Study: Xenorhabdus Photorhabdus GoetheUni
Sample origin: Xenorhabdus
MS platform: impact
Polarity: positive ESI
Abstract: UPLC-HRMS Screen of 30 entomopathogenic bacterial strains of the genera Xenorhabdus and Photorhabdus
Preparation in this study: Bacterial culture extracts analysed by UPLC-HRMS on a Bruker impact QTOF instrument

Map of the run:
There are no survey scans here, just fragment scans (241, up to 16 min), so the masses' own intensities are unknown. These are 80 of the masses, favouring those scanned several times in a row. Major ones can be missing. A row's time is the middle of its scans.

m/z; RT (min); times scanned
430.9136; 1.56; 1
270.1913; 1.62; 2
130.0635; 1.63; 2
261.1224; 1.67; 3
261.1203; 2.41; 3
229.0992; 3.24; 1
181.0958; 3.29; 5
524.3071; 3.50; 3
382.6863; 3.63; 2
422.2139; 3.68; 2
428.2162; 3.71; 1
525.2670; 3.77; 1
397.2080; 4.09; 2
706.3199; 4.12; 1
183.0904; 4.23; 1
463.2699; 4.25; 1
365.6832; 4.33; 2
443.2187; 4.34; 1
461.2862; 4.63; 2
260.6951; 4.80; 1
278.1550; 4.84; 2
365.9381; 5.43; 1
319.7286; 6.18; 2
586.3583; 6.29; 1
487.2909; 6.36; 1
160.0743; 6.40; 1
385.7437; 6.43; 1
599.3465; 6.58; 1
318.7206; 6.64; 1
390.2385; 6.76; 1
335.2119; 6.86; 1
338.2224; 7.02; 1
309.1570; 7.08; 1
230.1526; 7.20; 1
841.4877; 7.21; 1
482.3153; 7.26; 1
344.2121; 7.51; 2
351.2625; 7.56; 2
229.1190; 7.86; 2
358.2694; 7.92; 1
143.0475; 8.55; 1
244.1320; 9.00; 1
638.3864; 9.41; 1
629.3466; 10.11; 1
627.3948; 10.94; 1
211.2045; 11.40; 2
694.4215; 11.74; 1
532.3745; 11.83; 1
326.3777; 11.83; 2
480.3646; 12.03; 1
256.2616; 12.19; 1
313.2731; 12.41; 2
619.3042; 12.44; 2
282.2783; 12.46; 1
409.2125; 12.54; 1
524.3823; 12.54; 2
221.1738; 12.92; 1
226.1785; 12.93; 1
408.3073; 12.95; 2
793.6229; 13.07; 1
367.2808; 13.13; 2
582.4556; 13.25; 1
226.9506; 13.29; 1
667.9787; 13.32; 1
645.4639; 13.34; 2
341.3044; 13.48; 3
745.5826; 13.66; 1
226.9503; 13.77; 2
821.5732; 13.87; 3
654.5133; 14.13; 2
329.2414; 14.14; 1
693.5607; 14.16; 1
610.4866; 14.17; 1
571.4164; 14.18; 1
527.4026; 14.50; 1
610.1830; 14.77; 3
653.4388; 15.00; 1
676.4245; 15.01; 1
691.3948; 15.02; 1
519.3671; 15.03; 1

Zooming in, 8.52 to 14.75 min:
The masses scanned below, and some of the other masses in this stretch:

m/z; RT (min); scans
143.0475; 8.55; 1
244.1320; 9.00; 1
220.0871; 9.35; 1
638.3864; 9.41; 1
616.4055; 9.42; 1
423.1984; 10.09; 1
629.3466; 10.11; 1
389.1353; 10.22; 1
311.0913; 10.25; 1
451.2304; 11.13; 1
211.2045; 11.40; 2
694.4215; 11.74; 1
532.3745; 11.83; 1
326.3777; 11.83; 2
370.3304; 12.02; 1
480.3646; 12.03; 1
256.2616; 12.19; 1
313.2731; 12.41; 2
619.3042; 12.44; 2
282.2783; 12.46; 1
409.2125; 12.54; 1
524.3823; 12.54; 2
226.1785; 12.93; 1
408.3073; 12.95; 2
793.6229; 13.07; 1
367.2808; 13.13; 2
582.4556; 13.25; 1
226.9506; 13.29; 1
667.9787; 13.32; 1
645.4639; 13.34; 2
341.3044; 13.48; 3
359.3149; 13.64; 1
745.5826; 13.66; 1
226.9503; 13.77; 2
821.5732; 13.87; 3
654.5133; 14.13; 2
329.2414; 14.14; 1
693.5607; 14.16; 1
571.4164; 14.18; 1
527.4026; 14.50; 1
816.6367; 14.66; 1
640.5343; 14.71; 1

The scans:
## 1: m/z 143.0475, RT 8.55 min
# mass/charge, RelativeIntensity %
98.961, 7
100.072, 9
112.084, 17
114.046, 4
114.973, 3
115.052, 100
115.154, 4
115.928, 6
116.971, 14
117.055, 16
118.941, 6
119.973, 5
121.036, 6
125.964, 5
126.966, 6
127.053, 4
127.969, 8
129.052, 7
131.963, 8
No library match. Candidate ion formulas, none certain: C10H7O+, score 0.25. Losses from the precursor: CO to 115.052.

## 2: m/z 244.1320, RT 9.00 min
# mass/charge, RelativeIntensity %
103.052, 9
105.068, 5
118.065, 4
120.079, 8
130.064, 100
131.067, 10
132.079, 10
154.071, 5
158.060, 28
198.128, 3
Composition C15H18NO2+; not identified further. Confidence 0.96.
Assigned peaks:
158.060 = C10H8NO+ loss of C5H10O
132.079 = C9H10N+
130.064 = C9H8N+
120.079 = C8H10N+
105.068 = C8H9+
103.052 = C8H7+

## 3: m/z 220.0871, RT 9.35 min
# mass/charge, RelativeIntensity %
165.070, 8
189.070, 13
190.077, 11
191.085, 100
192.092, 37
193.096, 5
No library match. No confident formula. Losses from the precursor: CO to 192.092, CH2O to 190.077.

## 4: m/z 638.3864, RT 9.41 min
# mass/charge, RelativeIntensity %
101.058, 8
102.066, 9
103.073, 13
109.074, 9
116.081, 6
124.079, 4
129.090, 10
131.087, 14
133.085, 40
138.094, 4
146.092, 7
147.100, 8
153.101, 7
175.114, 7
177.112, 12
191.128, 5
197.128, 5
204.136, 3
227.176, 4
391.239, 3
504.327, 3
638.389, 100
Likely formula C33H53N5O6 ([M+Na]+, ion C33H53N5NaO6+). Confidence 0.86. Class: Carboxylic acids and derivatives. This ion alone may not settle the call.
Assigned peaks:
638.389 = precursor
153.101 = C8H13N2O+
147.100 = C7H15O3+
129.090 = C7H13O2+
116.081 = C4H10N3O+
103.073 = C5H11O2+
102.066 = C3H8N3O+
101.058 = C5H9O2+

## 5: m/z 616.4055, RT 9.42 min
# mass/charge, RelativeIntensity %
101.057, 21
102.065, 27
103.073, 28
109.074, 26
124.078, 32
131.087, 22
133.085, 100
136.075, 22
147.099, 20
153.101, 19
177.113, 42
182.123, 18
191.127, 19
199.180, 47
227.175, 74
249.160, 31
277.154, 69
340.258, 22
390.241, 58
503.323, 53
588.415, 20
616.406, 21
Comes out with scan 4, and together they fit one molecule, C33H53N5O6, as [M+Na]+ there and [M+H]+ here. That would make the ion C33H54N5O6+.
Assigned peaks:
616.406 = precursor
199.180 = C11H23N2O+
153.101 = C8H13N2O+
147.099 = C7H15O3+
136.075 = C8H10NO+
109.074 = C6H9N2+
103.073 = C5H11O2+
102.065 = C3H8N3O+

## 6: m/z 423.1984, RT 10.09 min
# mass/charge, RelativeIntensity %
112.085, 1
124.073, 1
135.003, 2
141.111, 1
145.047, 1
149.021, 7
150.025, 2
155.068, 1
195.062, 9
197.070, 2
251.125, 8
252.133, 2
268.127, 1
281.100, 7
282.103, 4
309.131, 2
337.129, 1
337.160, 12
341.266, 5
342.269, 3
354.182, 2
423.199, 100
Likely formula C20H32O8 ([M+Na]+, ion C20H32NaO8+). This scan alone may not settle the call. Confidence 0.85.
Assigned peaks:
423.199 = precursor
281.100 = C14H17O6+
149.021 = C8H5O3+
135.003 = C5H4NaO3+
Candidates for C20H32O8 [M+Na]+, with the chance of each:
CC1CCCC(=O)OC(C)CC(=O)OC(C)CCCC(=O)OC(C)CC(=O)O1 (in silico): 0.07
CC1CCCC(=O)OC(C)CC(=O)OC(C)CC(=O)OC(C)CCCC(=O)O1 (in silico): 0.04
something else: 0.89

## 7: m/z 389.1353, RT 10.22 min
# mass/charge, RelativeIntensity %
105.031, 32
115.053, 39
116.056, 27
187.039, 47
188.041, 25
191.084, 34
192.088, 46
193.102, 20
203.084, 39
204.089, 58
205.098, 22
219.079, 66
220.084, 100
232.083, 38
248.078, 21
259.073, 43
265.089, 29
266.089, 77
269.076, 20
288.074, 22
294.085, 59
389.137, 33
Ion formula probably C22H22NaO5+. This ion alone may not settle the call. Confidence 0.69.
Assigned peaks:
389.137 = precursor
219.079 = C16H11O+
203.084 = C16H11+
191.084 = C15H11+
187.039 = C11H7O3+
115.053 = C9H7+

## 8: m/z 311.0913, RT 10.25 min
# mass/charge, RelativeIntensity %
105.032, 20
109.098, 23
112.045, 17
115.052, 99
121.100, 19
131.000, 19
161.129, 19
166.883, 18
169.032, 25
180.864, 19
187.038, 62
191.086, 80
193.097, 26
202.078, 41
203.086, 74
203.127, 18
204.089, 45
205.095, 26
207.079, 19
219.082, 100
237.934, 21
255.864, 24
Ion formula probably C18H15O5+.

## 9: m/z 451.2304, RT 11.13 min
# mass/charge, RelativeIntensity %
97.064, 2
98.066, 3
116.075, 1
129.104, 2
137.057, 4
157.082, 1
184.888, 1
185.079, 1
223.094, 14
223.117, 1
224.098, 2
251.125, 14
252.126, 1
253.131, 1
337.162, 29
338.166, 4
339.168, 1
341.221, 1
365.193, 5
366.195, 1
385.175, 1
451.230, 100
Likely formula C22H36O8 ([M+Na]+, ion C22H36NaO8+). Confidence 0.93.
Assigned peaks:
451.230 = precursor
223.117 = C9H19O6+
157.082 = C6H14NaO3+
97.064 = C6H9O+

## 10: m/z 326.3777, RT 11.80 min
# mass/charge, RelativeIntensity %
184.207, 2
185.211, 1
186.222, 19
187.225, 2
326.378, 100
Didecyl-dimethylammonium, CCCCCCCCCC[N+](C)(C)CCCCCCCCCC or a close isomer (C22H48N, [M]+). Confidence 0.96. Class: Organonitrogen compounds.
Assigned peaks:
326.378 = precursor
186.222 = C12H28N+

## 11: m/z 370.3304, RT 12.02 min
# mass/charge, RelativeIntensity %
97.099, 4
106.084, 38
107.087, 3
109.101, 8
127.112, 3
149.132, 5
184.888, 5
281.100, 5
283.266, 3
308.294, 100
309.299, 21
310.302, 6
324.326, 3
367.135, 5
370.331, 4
Tentatively the lipid FA 18:1 amide of 2-(2-aminoethoxy)ethanol (C22H43NO3, [M+H]+). Confidence 0.53.
Assigned peaks:
370.331 = precursor
308.294 = C20H38NO+ loss of C2H6O2
149.132 = C11H17+
109.101 = C8H13+
106.084 = C4H12NO2+

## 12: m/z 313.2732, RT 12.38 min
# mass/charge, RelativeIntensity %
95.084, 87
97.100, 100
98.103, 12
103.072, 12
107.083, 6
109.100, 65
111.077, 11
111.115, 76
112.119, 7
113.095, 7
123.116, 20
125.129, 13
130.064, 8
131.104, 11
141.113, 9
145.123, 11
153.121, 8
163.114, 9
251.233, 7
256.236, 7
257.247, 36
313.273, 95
Composition C19H37O3+; not identified further. Confidence 1.00.
Assigned peaks:
313.273 = precursor
257.247 = C16H33O2+ loss of C3H4O
251.233 = C17H31O+ loss of C2H6O2
131.104 = C7H15O2+
123.116 = C9H15+
113.095 = C7H13O+
111.115 = C8H15+
109.100 = C8H13+
107.083 = C8H11+
97.100 = C7H13+
95.084 = C7H11+

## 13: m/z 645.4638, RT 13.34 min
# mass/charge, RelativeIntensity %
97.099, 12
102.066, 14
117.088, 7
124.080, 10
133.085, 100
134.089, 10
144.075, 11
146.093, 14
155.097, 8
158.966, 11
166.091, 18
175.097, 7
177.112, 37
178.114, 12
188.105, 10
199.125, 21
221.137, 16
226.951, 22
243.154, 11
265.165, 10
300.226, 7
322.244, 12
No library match. No confident formula. Small ions: 97.099 C7H13+.

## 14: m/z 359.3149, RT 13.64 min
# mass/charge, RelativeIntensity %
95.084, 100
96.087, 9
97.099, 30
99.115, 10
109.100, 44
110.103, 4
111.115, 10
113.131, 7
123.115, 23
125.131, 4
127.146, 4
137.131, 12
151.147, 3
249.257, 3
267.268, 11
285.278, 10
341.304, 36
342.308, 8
[M+H]+ of MG 18:0, C21H42O4. Confidence 0.90.
Assigned peaks:
341.304 = C21H41O3+ loss of H2O
285.278 = C18H37O2+ loss of C3H6O2
267.268 = C18H35O+ loss of C3H8O3
137.131 = C10H17+
125.131 = C9H17+
123.115 = C9H15+
113.131 = C8H17+
111.115 = C8H15+
109.100 = C8H13+
99.115 = C7H15+
97.099 = C7H13+
95.084 = C7H11+

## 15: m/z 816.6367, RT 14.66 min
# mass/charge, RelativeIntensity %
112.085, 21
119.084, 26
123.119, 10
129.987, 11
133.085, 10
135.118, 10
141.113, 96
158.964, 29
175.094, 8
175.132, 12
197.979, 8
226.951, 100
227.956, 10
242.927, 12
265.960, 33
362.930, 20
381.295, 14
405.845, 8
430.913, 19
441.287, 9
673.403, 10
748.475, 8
Ion formula probably C42H90NO13+. This scan alone may not settle the call. Some main peaks are unassigned, so the spectrum may be mixed.

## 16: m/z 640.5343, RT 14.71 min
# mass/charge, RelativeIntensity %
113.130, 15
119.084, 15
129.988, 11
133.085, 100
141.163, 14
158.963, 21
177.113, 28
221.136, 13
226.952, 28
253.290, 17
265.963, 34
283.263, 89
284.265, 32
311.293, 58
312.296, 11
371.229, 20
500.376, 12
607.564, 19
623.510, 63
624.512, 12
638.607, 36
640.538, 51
Ion formula probably C34H74NO9+. Confidence 0.77.
Assigned peaks:
623.510 = C34H71O9+ loss of NH3
311.293 = C20H39O2+
283.263 = C18H35O2+
141.163 = C10H21+
119.084 = C9H11+
113.130 = C8H17+

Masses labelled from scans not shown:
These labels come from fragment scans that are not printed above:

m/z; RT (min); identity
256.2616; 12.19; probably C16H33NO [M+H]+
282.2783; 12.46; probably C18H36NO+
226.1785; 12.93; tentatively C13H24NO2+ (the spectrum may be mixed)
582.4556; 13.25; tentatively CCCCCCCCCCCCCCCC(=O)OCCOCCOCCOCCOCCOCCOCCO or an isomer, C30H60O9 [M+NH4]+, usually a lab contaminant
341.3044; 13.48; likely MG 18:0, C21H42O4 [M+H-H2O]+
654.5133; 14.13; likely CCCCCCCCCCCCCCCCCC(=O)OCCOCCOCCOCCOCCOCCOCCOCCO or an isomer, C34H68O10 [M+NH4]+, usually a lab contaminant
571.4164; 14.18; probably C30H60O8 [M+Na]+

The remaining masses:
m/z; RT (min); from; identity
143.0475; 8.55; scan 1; unlabelled
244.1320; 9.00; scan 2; C15H18NO2+
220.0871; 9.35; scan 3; unlabelled
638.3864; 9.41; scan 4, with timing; probably [M+Na]+ of the molecule that gives 616.4055 (C33H53N5O6)
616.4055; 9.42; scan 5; probably C33H53N5O6 [M+H]+
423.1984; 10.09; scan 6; probably C20H32O8 [M+Na]+
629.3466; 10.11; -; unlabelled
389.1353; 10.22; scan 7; tentatively C22H22NaO5+
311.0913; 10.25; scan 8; tentatively C18H15O5+
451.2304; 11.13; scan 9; probably C22H36O8 [M+Na]+
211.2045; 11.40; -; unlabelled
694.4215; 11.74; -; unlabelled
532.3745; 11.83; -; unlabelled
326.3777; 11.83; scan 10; Didecyl-dimethylammonium or an isomer, C22H48N [M]+, usually a lab contaminant
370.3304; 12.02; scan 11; tentatively FA 18:1 amide of 2-(2-aminoethoxy)ethanol, C22H43NO3 [M+H]+, usually a lab contaminant
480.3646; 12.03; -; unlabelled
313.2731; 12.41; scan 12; C19H37O3+
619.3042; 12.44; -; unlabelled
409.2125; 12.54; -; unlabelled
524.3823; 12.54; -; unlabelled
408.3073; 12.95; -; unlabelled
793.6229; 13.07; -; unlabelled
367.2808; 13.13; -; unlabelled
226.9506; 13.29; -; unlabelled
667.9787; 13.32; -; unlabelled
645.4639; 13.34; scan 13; unlabelled
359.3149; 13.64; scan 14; MG 18:0, C21H42O4 [M+H]+
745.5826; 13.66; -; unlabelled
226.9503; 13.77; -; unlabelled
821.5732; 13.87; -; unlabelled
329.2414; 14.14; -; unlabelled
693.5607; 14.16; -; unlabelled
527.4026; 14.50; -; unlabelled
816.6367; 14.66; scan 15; tentatively C42H90NO13+ (the spectrum may be mixed)
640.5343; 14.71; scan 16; tentatively C34H74NO9+

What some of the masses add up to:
- At 9.42 min, 2 masses probably come from one molecule, C33H53N5O6: 616.4055 [M+H]+ and 638.3864 [M+Na]+.